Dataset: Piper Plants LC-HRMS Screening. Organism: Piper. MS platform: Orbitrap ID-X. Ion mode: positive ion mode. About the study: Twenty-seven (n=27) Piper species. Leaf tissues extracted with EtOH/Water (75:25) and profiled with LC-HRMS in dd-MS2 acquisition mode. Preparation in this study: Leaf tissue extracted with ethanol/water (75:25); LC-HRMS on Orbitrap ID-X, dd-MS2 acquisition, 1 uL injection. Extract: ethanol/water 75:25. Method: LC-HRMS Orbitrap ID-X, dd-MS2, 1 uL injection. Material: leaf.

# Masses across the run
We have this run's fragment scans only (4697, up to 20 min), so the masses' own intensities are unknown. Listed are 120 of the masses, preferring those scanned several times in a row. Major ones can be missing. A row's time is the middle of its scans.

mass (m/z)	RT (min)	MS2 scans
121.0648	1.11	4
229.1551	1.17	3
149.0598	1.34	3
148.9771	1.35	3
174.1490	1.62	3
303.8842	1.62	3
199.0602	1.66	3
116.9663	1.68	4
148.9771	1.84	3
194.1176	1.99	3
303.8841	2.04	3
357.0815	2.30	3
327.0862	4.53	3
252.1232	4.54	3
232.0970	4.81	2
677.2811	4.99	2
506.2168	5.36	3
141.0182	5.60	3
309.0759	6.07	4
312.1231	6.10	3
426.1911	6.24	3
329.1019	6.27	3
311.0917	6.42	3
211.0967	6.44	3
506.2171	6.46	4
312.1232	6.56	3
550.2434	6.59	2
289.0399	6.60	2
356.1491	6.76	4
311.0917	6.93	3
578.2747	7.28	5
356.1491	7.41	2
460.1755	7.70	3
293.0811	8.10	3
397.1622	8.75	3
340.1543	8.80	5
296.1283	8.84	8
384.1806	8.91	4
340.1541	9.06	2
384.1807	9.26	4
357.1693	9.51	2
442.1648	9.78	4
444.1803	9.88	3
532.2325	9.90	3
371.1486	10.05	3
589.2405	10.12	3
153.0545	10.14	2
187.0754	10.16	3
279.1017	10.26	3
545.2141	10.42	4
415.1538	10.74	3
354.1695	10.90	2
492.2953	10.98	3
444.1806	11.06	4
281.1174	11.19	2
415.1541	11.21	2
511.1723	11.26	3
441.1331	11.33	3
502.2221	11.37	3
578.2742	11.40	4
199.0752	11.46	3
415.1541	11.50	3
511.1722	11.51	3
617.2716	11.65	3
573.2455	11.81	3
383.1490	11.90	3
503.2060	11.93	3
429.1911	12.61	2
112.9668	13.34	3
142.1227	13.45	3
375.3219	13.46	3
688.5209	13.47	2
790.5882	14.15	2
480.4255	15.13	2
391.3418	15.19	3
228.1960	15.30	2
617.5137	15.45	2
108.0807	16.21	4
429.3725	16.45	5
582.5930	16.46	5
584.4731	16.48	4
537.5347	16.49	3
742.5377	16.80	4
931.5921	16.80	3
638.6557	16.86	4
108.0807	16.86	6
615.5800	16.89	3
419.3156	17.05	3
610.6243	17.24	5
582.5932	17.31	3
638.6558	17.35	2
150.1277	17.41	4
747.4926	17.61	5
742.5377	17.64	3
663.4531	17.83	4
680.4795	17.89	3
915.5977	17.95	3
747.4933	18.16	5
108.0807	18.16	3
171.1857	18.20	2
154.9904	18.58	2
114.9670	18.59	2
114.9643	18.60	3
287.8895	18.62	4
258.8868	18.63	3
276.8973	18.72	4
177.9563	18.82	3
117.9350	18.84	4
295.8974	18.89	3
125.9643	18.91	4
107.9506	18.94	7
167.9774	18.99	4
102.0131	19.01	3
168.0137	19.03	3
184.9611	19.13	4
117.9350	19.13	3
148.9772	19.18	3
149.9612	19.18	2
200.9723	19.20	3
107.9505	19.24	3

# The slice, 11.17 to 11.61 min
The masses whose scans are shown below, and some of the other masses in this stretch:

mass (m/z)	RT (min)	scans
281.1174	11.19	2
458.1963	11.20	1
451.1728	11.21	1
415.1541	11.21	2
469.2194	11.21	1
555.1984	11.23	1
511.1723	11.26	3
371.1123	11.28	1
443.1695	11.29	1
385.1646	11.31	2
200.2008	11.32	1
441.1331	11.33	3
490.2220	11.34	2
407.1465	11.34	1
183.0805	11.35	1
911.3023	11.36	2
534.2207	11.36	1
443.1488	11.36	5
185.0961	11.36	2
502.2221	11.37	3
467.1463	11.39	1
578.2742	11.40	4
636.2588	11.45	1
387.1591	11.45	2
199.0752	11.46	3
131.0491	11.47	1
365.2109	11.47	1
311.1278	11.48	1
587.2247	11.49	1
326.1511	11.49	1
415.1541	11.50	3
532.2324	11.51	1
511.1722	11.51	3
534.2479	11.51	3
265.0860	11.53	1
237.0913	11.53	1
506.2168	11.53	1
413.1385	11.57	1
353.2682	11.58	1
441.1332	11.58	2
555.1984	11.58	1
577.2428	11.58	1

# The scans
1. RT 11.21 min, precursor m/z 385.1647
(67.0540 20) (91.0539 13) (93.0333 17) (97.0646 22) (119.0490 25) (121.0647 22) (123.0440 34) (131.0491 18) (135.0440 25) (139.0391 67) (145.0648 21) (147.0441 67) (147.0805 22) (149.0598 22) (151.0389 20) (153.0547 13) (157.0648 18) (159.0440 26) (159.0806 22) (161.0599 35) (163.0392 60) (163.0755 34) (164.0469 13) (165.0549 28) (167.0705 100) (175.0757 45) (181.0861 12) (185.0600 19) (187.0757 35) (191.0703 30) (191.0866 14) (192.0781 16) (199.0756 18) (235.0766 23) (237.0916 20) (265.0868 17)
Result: Composition C22H25O6+; not identified further. (p = 0.95).
Annotated peaks:
- 67.0540 C5H7+
- 91.0539 C7H7+
- 93.0333 C6H5O+
- 97.0646 C6H9O+
- 119.0490 C8H7O+
- 121.0647 C8H9O+
- 123.0440 C7H7O2+
- 131.0491 C9H7O+
- 135.0440 C8H7O2+
- 139.0391 C7H7O3+
- 145.0648 C10H9O+
- 147.0441 C9H7O2+
- 147.0805 C10H11O+
- 149.0598 C9H9O2+
- 151.0389 C8H7O3+
- 153.0547 C8H9O3+
- 157.0648 C11H9O+
- 159.0440 C10H7O2+
- 159.0806 C11H11O+
- 161.0599 C10H9O2+
- 163.0392 C9H7O3+
- 163.0755 C10H11O2+
- 164.0469 C9H8O3+•
- 165.0549 C9H9O3+
- 167.0705 C9H11O3+
- 175.0757 C11H11O2+
- 181.0861 C10H13O3+
- 185.0600 C12H9O2+
- 187.0757 C12H11O2+ (loss of C10H14O4)
- 191.0703 C11H11O3+ (loss of C11H14O3)
- 192.0781 C11H12O3+•
- 199.0756 C13H11O2+ (loss of C9H14O4)

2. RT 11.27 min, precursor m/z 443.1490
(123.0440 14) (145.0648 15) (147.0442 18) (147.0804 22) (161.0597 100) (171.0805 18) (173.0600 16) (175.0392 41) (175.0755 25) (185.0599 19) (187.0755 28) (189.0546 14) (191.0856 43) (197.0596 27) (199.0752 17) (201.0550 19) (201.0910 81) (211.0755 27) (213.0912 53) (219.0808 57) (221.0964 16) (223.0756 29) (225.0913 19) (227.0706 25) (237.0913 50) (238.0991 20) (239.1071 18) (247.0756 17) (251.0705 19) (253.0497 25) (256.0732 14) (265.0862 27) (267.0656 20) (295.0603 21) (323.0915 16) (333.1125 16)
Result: C27H23O6+; most likely C27H22O6 as [M+H]+. No structure assigned. (p = 0.92). Class: 2-arylbenzofuran flavonoids.
Annotated peaks:
- 123.0440 C7H7O2+
- 145.0648 C10H9O+
- 147.0442 C9H7O2+
- 147.0804 C10H11O+
- 161.0597 C10H9O2+
- 171.0805 C12H11O+
- 173.0600 C11H9O2+
- 175.0392 C10H7O3+
- 175.0755 C11H11O2+
- 185.0599 C12H9O2+
- 187.0755 C12H11O2+
- 189.0546 C11H9O3+
- 191.0856 C15H11+
- 197.0596 C13H9O2+
- 199.0752 C13H11O2+
- 201.0550 C12H9O3+
- 201.0910 C13H13O2+
- 211.0755 C14H11O2+
- 213.0912 C14H13O2+
- 219.0808 C16H11O+
- 221.0964 C16H13O+
- 223.0756 C15H11O2+
- 225.0913 C15H13O2+
- 227.0706 C14H11O3+
- 237.0913 C16H13O2+
- 238.0991 C16H14O2+•
- 239.1071 C16H15O2+
- 247.0756 C17H11O2+ (loss of C10H12O4)
- 251.0705 C16H11O3+ (loss of C11H12O3)
- 253.0497 C15H9O4+ (loss of C12H14O2)
- 256.0732 C15H12O4+•
- 265.0862 C17H13O3+ (loss of C10H10O3)
- 267.0656 C16H11O4+ (loss of C11H12O2)
- 295.0603 C17H11O5+ (loss of C10H12O)
- 323.0915 C19H15O5+ (loss of C8H8O)
Chance of each structure for C27H22O6 [M+H]+:
- Mulberrofuran H, CC12C=C(c3c(O)cc(-c4cc5ccc(O)cc5o4)cc3O)CC(C1)c1ccc(O)cc1O2: 60%
- none of these: 40%

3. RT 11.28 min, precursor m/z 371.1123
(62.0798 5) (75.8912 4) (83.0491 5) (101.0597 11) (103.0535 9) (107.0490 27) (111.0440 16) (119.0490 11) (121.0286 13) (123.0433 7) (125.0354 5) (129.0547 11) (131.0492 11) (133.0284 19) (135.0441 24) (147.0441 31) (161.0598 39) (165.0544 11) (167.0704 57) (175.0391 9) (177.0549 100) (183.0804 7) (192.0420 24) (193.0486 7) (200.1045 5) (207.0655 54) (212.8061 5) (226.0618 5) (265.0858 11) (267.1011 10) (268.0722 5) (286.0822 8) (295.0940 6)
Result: Composition C20H19O7+; not identified further. (p = 0.90).
Annotated peaks:
- 83.0491 C5H7O+
- 101.0597 C5H9O2+
- 103.0535 C8H7+
- 107.0490 C7H7O+
- 111.0440 C6H7O2+
- 119.0490 C8H7O+
- 121.0286 C7H5O2+
- 123.0433 C7H7O2+
- 129.0547 C6H9O3+
- 131.0492 C9H7O+
- 133.0284 C8H5O2+
- 135.0441 C8H7O2+
- 147.0441 C9H7O2+
- 161.0598 C10H9O2+
- 165.0544 C9H9O3+
- 167.0704 C9H11O3+
- 175.0391 C10H7O3+ (loss of C10H12O4)
- 177.0549 C10H9O3+ (loss of C10H10O4)
- 183.0804 C13H11O+ (loss of C7H8O6)
- 192.0420 C10H8O4+•
- 193.0486 C10H9O4+ (loss of C10H10O3)
- 207.0655 C11H11O4+ (loss of C9H8O3)
- 265.0858 C17H13O3+ (loss of C3H6O4)
- 267.1011 C17H15O3+ (loss of C3H4O4)

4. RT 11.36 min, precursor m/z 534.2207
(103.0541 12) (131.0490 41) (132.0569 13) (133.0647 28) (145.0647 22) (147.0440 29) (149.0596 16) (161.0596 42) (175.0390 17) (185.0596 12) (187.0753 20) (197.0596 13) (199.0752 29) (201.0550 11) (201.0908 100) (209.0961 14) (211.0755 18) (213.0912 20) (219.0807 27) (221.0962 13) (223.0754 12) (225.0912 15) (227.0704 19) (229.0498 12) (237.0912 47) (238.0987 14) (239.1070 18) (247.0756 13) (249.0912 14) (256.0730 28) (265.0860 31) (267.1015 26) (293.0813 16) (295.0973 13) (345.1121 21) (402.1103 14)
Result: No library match. Formula: undetermined. Fragments with one fitting formula: 103.0541 C8H7+.

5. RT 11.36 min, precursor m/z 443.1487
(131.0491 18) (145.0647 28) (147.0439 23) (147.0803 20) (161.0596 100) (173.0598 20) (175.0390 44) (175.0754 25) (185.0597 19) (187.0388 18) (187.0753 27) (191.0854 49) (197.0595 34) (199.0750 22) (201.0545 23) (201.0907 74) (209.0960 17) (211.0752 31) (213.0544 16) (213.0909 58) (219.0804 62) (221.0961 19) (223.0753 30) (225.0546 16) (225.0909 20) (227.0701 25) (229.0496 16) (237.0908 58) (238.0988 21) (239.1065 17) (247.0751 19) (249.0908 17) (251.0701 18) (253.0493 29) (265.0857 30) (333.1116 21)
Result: C27H23O6+; most likely C27H22O6 as [M+H]+. No structure assigned. (p = 0.93). Class: 2-arylbenzofuran flavonoids.
Annotated peaks:
- 131.0491 C9H7O+
- 145.0647 C10H9O+
- 147.0439 C9H7O2+
- 147.0803 C10H11O+
- 161.0596 C10H9O2+
- 173.0598 C11H9O2+
- 175.0390 C10H7O3+
- 175.0754 C11H11O2+
- 185.0597 C12H9O2+
- 187.0388 C11H7O3+
- 187.0753 C12H11O2+
- 191.0854 C15H11+
- 197.0595 C13H9O2+
- 199.0750 C13H11O2+
- 201.0545 C12H9O3+
- 201.0907 C13H13O2+
- 209.0960 C15H13O+
- 211.0752 C14H11O2+
- 213.0544 C13H9O3+
- 213.0909 C14H13O2+
- 219.0804 C16H11O+
- 221.0961 C16H13O+
- 223.0753 C15H11O2+
- 225.0546 C14H9O3+
- 225.0909 C15H13O2+
- 227.0701 C14H11O3+
- 229.0496 C13H9O4+
- 237.0908 C16H13O2+
- 238.0988 C16H14O2+•
- 239.1065 C16H15O2+
- 247.0751 C17H11O2+ (loss of C10H12O4)
- 249.0908 C17H13O2+ (loss of C10H10O4)
- 251.0701 C16H11O3+ (loss of C11H12O3)
- 253.0493 C15H9O4+ (loss of C12H14O2)
- 265.0857 C17H13O3+ (loss of C10H10O3)
- 333.1116 C21H17O4+ (loss of C6H6O2)
Chance of each structure for C27H22O6 [M+H]+:
- Mulberrofuran H, CC12C=C(c3c(O)cc(-c4cc5ccc(O)cc5o4)cc3O)CC(C1)c1ccc(O)cc1O2: 60%
- none of these: 40%

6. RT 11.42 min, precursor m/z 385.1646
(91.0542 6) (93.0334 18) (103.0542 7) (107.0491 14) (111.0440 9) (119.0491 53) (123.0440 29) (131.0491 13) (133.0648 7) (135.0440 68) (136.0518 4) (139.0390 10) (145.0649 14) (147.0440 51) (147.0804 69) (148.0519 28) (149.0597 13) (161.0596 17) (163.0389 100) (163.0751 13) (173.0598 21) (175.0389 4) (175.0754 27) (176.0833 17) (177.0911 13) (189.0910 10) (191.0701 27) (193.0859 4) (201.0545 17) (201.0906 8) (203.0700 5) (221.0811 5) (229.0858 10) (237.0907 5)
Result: Composition C22H25O6+; not identified further. (p = 0.95).
Annotated peaks:
- 91.0542 C7H7+
- 93.0334 C6H5O+
- 103.0542 C8H7+
- 107.0491 C7H7O+
- 111.0440 C6H7O2+
- 119.0491 C8H7O+
- 123.0440 C7H7O2+
- 131.0491 C9H7O+
- 133.0648 C9H9O+
- 135.0440 C8H7O2+
- 139.0390 C7H7O3+
- 145.0649 C10H9O+
- 147.0440 C9H7O2+
- 147.0804 C10H11O+
- 148.0519 C9H8O2+•
- 149.0597 C9H9O2+
- 161.0596 C10H9O2+
- 163.0389 C9H7O3+
- 163.0751 C10H11O2+
- 173.0598 C11H9O2+
- 175.0389 C10H7O3+
- 175.0754 C11H11O2+
- 176.0833 C11H12O2+•
- 177.0911 C11H13O2+
- 189.0910 C12H13O2+ (loss of C10H12O4)
- 191.0701 C11H11O3+ (loss of C11H14O3)
- 193.0859 C11H13O3+ (loss of C11H12O3)
- 201.0545 C12H9O3+ (loss of C10H16O3)
- 201.0906 C13H13O2+ (loss of C9H12O4)
- 203.0700 C12H11O3+ (loss of C10H14O3)
- 221.0811 C12H13O4+ (loss of C10H12O2)
- 229.0858 C14H13O3+ (loss of C8H12O3)
- 237.0907 C16H13O2+ (loss of C6H12O4)

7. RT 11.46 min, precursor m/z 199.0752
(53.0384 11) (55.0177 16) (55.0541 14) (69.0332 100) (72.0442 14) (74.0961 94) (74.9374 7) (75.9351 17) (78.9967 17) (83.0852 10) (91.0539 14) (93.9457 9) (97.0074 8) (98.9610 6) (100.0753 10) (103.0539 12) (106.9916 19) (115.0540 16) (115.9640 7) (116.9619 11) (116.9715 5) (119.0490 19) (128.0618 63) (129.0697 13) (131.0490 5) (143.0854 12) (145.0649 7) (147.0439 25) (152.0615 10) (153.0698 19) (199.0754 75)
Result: Composition C13H11O2+; not identified further. (p = 1.00).
Annotated peaks:
- 53.0384 C4H5+ (loss of C9H6O2)
- 55.0177 C3H3O+ (loss of C10H8O)
- 69.0332 C4H5O+ (loss of C9H6O)
- 91.0539 C7H7+ (loss of C6H4O2)
- 103.0539 C8H7+ (loss of C5H4O2)
- 115.0540 C9H7+ (loss of C4H4O2)
- 119.0490 C8H7O+ (loss of C5H4O)
- 128.0618 C10H8+•
- 129.0697 C10H9+ (loss of C3H2O2)
- 131.0490 C9H7O+ (loss of C4H4O)
- 143.0854 C11H11+ (loss of C2O2)
- 145.0649 C10H9O+ (loss of C3H2O)
- 147.0439 C9H7O2+ (loss of C4H4)
- 152.0615 C12H8+•
- 153.0698 C12H9+ (loss of CH2O2)
- 199.0754 C13H11O2+ precursor

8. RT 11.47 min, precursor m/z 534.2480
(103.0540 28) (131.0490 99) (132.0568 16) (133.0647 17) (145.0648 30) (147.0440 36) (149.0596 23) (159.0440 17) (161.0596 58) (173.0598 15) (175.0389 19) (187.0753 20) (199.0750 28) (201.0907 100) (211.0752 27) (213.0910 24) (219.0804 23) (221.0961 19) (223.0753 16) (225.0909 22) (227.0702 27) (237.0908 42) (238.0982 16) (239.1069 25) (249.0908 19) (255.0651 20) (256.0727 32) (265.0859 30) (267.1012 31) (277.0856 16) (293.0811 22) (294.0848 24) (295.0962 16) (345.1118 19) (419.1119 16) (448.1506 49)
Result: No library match. Ranked ion formulas (unconfirmed): C31H36NO7+ 0.70; C23H40N3O9S+ 0.15. The first would be C31H35NO7 as [M+H]+. Assuming C31H36NO7+: assigned ions: 419.1119 C24H19O7+, 345.1118 C22H17O4+, 295.0962 C18H15O4+, 293.0811 C18H13O4+, 277.0856 C18H13O3+, 267.1012 C17H15O3+, 265.0859 C17H13O3+, 255.0651 C15H11O4+, 249.0908 C17H13O2+, 239.1069 C16H15O2+, 237.0908 C16H13O2+, 227.0702 C14H11O3+, 225.0909 C15H13O2+, 223.0753 C15H11O2+, 221.0961 C16H13O+, 219.0804 C16H11O+, 213.0910 C14H13O2+, 211.0752 C14H11O2+, 201.0907 C13H13O2+, 199.0750 C13H11O2+, 187.0753 C12H11O2+, 175.0389 C10H7O3+, 173.0598 C11H9O2+, 161.0596 C10H9O2+, 159.0440 C10H7O2+, 149.0596 C9H9O2+, 147.0440 C9H7O2+, 145.0648 C10H9O+, 133.0647 C9H9O+, 131.0490 C9H7O+, 103.0540 C8H7+.

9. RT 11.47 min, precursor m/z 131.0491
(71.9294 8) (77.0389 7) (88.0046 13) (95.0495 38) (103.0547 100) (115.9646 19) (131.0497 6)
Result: Composition C9H7O+; not identified further. (p = 1.00).
Annotated peaks:
- 77.0389 C6H5+ (loss of C3H2O)
- 103.0547 C8H7+ (loss of CO)
- 131.0497 C9H7O+ precursor

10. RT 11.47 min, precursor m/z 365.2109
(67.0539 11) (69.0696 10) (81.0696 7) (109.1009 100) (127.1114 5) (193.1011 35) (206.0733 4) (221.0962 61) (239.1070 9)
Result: The ion is best explained as C24H29O3+.
Annotated peaks:
- 67.0539 C5H7+
- 69.0696 C5H9+
- 81.0696 C6H9+
- 109.1009 C8H13+
- 127.1114 C8H15O+
- 193.1011 C15H13+ (loss of C9H16O3)
- 221.0962 C16H13O+ (loss of C8H16O2)
- 239.1070 C16H15O2+ (loss of C8H14O)

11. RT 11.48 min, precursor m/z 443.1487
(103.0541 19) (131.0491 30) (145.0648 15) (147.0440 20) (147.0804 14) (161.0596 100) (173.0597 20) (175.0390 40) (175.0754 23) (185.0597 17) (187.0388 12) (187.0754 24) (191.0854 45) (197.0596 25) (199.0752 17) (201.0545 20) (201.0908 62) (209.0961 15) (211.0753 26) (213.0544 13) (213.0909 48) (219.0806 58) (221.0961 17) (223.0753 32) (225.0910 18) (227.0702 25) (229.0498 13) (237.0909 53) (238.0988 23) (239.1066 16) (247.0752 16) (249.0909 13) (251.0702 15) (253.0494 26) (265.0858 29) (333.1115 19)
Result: C27H23O6+; most likely C27H22O6 as [M+H]+. No structure assigned. (p = 0.93). Class: 2-arylbenzofuran flavonoids.
Annotated peaks:
- 103.0541 C8H7+
- 131.0491 C9H7O+
- 145.0648 C10H9O+
- 147.0440 C9H7O2+
- 147.0804 C10H11O+
- 161.0596 C10H9O2+
- 173.0597 C11H9O2+
- 175.0390 C10H7O3+
- 175.0754 C11H11O2+
- 185.0597 C12H9O2+
- 187.0388 C11H7O3+
- 187.0754 C12H11O2+
- 191.0854 C15H11+
- 197.0596 C13H9O2+
- 199.0752 C13H11O2+
- 201.0545 C12H9O3+
- 201.0908 C13H13O2+
- 209.0961 C15H13O+
- 211.0753 C14H11O2+
- 213.0544 C13H9O3+
- 213.0909 C14H13O2+
- 219.0806 C16H11O+
- 221.0961 C16H13O+
- 223.0753 C15H11O2+
- 225.0910 C15H13O2+
- 227.0702 C14H11O3+
- 229.0498 C13H9O4+
- 237.0909 C16H13O2+
- 238.0988 C16H14O2+•
- 239.1066 C16H15O2+
- 247.0752 C17H11O2+ (loss of C10H12O4)
- 249.0909 C17H13O2+ (loss of C10H10O4)
- 251.0702 C16H11O3+ (loss of C11H12O3)
- 253.0494 C15H9O4+ (loss of C12H14O2)
- 265.0858 C17H13O3+ (loss of C10H10O3)
- 333.1115 C21H17O4+ (loss of C6H6O2)
Chance of each structure for C27H22O6 [M+H]+:
- Mulberrofuran H, CC12C=C(c3c(O)cc(-c4cc5ccc(O)cc5o4)cc3O)CC(C1)c1ccc(O)cc1O2: 60%
- none of these: 40%

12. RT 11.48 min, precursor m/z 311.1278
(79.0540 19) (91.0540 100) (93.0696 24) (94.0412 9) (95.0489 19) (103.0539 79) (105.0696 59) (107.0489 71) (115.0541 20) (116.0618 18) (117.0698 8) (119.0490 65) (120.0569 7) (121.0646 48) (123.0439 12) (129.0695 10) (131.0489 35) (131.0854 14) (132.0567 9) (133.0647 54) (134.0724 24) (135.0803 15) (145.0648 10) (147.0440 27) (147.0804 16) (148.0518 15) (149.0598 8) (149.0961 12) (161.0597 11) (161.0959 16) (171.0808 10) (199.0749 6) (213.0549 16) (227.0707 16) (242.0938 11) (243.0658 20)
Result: C19H19O4+; most likely C19H18O4 as [M+H]+. No structure assigned. (p = 0.98).
Annotated peaks:
- 79.0540 C6H7+
- 91.0540 C7H7+
- 93.0696 C7H9+
- 95.0489 C6H7O+
- 103.0539 C8H7+
- 105.0696 C8H9+
- 107.0489 C7H7O+
- 115.0541 C9H7+ (loss of C10H12O4)
- 116.0618 C9H8+•
- 117.0698 C9H9+ (loss of C10H10O4)
- 119.0490 C8H7O+ (loss of C11H12O3)
- 121.0646 C8H9O+ (loss of C11H10O3)
- 123.0439 C7H7O2+ (loss of C12H12O2)
- 129.0695 C10H9+ (loss of C9H10O4)
- 131.0489 C9H7O+ (loss of C10H12O3)
- 131.0854 C10H11+ (loss of C9H8O4)
- 133.0647 C9H9O+ (loss of C10H10O3)
- 134.0724 C9H10O+•
- 135.0803 C9H11O+ (loss of C10H8O3)
- 145.0648 C10H9O+ (loss of C9H10O3)
- 147.0440 C9H7O2+ (loss of C10H12O2)
- 147.0804 C10H11O+ (loss of C9H8O3)
- 148.0518 C9H8O2+•
- 149.0598 C9H9O2+ (loss of C10H10O2)
- 149.0961 C10H13O+ (loss of C9H6O3)
- 161.0597 C10H9O2+ (loss of C9H10O2)
- 161.0959 C11H13O+ (loss of C8H6O3)
- 171.0808 C12H11O+ (loss of C7H8O3)
- 199.0749 C13H11O2+ (loss of C6H8O2)
- 213.0549 C13H9O3+ (loss of C6H10O)
- 227.0707 C14H11O3+ (loss of C5H8O)
- 242.0938 C15H14O3+•

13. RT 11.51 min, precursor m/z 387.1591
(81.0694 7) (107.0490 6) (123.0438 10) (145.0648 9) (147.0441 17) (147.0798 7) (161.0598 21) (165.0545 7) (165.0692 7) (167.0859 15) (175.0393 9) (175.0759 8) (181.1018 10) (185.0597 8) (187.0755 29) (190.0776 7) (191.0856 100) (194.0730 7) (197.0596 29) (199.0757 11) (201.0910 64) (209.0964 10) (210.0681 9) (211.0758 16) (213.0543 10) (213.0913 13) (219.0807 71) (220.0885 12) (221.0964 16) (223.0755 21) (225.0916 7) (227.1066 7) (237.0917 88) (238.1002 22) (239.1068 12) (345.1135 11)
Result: Best ion formula, uncertain: C25H23O4+. (p = 0.76).
Annotated peaks:
- 81.0694 C6H9+
- 107.0490 C7H7O+
- 123.0438 C7H7O2+
- 145.0648 C10H9O+
- 147.0441 C9H7O2+
- 147.0798 C10H11O+
- 161.0598 C10H9O2+
- 165.0545 C9H9O3+
- 165.0692 C13H9+
- 167.0859 C13H11+
- 175.0393 C10H7O3+
- 175.0759 C11H11O2+
- 185.0597 C12H9O2+
- 187.0755 C12H11O2+
- 191.0856 C15H11+ (loss of C10H12O4)
- 197.0596 C13H9O2+ (loss of C12H14O2)
- 199.0757 C13H11O2+ (loss of C12H12O2)
- 201.0910 C13H13O2+ (loss of C12H10O2)
- 209.0964 C15H13O+ (loss of C10H10O3)
- 211.0758 C14H11O2+ (loss of C11H12O2)
- 213.0543 C13H9O3+ (loss of C12H14O)
- 213.0913 C14H13O2+ (loss of C11H10O2)
- 219.0807 C16H11O+ (loss of C9H12O3)
- 220.0885 C16H12O+•
- 221.0964 C16H13O+ (loss of C9H10O3)
- 223.0755 C15H11O2+ (loss of C10H12O2)
- 227.1066 C15H15O2+ (loss of C10H8O2)
- 239.1068 C16H15O2+ (loss of C9H8O2)

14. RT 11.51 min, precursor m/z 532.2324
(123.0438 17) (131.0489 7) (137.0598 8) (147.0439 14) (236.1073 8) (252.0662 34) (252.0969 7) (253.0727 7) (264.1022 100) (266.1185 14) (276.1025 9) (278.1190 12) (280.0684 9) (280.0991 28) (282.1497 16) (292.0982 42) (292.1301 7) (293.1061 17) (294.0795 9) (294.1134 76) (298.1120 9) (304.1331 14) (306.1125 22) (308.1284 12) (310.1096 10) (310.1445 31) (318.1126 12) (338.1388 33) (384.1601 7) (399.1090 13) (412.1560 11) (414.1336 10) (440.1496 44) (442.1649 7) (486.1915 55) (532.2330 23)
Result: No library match. Formula: undetermined. Fragments with one fitting formula: 137.0598 C8H9O2+, 123.0438 C7H7O2+.

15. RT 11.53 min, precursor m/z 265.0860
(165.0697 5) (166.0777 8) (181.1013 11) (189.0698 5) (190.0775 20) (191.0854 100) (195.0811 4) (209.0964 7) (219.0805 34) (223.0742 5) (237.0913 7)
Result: Composition C17H13O3+; not identified further. (p = 1.00).
Annotated peaks:
- 165.0697 C13H9+ (loss of C4H4O3)
- 181.1013 C14H13+ (loss of C3O3)
- 189.0698 C15H9+ (loss of C2H4O3)
- 190.0775 C15H10+•
- 191.0854 C15H11+ (loss of C2H2O3)
- 209.0964 C15H13O+ (loss of C2O2)
- 219.0805 C16H11O+ (loss of CH2O2)
- 223.0742 C15H11O2+ (loss of C2H2O)
- 237.0913 C16H13O2+ (loss of CO)

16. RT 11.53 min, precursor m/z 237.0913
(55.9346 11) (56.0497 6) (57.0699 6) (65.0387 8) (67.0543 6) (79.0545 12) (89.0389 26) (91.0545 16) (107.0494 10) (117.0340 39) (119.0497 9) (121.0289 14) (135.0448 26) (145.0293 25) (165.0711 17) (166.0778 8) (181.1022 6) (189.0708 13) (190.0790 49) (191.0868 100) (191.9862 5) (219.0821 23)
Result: Best ion formula, uncertain: C16H13O2+. Possibly formed in the source.

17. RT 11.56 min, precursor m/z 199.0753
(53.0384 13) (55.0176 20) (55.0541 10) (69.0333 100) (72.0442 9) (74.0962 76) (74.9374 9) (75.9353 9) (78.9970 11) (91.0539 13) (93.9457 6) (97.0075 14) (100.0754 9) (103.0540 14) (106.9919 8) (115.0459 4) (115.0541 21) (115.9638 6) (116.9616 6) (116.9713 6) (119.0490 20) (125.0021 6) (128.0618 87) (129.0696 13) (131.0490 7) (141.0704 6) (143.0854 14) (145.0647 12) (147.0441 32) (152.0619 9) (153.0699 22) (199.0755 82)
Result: Composition C13H11O2+; not identified further. (p = 1.00).
Annotated peaks:
- 53.0384 C4H5+ (loss of C9H6O2)
- 55.0176 C3H3O+ (loss of C10H8O)
- 69.0333 C4H5O+ (loss of C9H6O)
- 91.0539 C7H7+ (loss of C6H4O2)
- 103.0540 C8H7+ (loss of C5H4O2)
- 115.0541 C9H7+ (loss of C4H4O2)
- 119.0490 C8H7O+ (loss of C5H4O)
- 128.0618 C10H8+•
- 129.0696 C10H9+ (loss of C3H2O2)
- 131.0490 C9H7O+ (loss of C4H4O)
- 141.0704 C11H9+ (loss of C2H2O2)
- 143.0854 C11H11+ (loss of C2O2)
- 145.0647 C10H9O+ (loss of C3H2O)
- 147.0441 C9H7O2+ (loss of C4H4)
- 153.0699 C12H9+ (loss of CH2O2)
- 199.0755 C13H11O2+ precursor

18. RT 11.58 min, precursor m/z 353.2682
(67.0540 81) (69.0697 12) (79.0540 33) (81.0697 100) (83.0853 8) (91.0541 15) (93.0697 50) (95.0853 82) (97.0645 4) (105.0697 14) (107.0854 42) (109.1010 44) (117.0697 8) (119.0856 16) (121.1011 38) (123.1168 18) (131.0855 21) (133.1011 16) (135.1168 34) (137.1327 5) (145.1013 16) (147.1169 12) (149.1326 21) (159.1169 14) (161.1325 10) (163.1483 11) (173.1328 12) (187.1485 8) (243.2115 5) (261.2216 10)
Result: Lipid MG 18:3 (C21H36O4, [M+H]+); chains and positions are not fixed. (p = 0.93).
Annotated peaks:
- 67.0540 C5H7+
- 69.0697 C5H9+
- 79.0540 C6H7+
- 81.0697 C6H9+
- 83.0853 C6H11+
- 91.0541 C7H7+
- 93.0697 C7H9+
- 95.0853 C7H11+
- 97.0645 C6H9O+
- 105.0697 C8H9+
- 107.0854 C8H11+
- 109.1010 C8H13+
- 117.0697 C9H9+
- 119.0856 C9H11+
- 121.1011 C9H13+
- 123.1168 C9H15+
- 131.0855 C10H11+
- 133.1011 C10H13+
- 135.1168 C10H15+
- 137.1327 C10H17+
- 145.1013 C11H13+
- 147.1169 C11H15+
- 149.1326 C11H17+
- 159.1169 C12H15+
- 161.1325 C12H17+ (loss of C9H20O4)
- 163.1483 C12H19+ (loss of C9H18O4)
- 173.1328 C13H17+
- 187.1485 C14H19+
- 261.2216 C18H29O+ (loss of C3H8O3)

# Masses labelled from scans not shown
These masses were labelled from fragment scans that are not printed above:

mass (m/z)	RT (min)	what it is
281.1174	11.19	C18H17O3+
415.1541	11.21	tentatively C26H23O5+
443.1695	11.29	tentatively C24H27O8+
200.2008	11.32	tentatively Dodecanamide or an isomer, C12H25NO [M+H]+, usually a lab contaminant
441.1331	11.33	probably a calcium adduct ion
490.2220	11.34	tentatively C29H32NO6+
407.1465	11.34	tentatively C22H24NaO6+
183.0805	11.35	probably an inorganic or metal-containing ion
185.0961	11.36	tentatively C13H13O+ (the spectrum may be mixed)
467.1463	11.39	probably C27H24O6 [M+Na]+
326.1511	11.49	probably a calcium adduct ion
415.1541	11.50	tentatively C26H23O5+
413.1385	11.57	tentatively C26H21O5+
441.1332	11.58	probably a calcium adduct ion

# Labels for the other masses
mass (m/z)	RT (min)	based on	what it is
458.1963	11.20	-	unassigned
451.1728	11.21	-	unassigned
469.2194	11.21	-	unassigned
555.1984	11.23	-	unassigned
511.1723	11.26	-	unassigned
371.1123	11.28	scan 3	C20H19O7+
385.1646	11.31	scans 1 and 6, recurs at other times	C22H25O6+ (perhaps background, or a peak's tail)
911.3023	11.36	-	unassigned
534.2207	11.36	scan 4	unassigned
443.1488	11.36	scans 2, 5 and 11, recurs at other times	probably C27H22O6 [M+H]+ (perhaps background, or a peak's tail)
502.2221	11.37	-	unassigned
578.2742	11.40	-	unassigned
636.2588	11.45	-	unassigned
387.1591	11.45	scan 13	tentatively C25H23O4+
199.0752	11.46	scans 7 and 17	C13H11O2+
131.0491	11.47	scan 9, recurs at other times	C9H7O+ (perhaps background, or a peak's tail)
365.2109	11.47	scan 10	C24H29O3+
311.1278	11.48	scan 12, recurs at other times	probably C19H18O4 [M+H]+ (perhaps background, or a peak's tail)
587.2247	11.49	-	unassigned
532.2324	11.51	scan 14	unassigned
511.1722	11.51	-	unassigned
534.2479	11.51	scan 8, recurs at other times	unassigned (perhaps background, or a peak's tail)
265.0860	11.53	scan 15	C17H13O3+
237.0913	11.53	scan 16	tentatively C16H13O2+
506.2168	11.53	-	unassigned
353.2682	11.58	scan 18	MG 18:3, C21H36O4 [M+H]+
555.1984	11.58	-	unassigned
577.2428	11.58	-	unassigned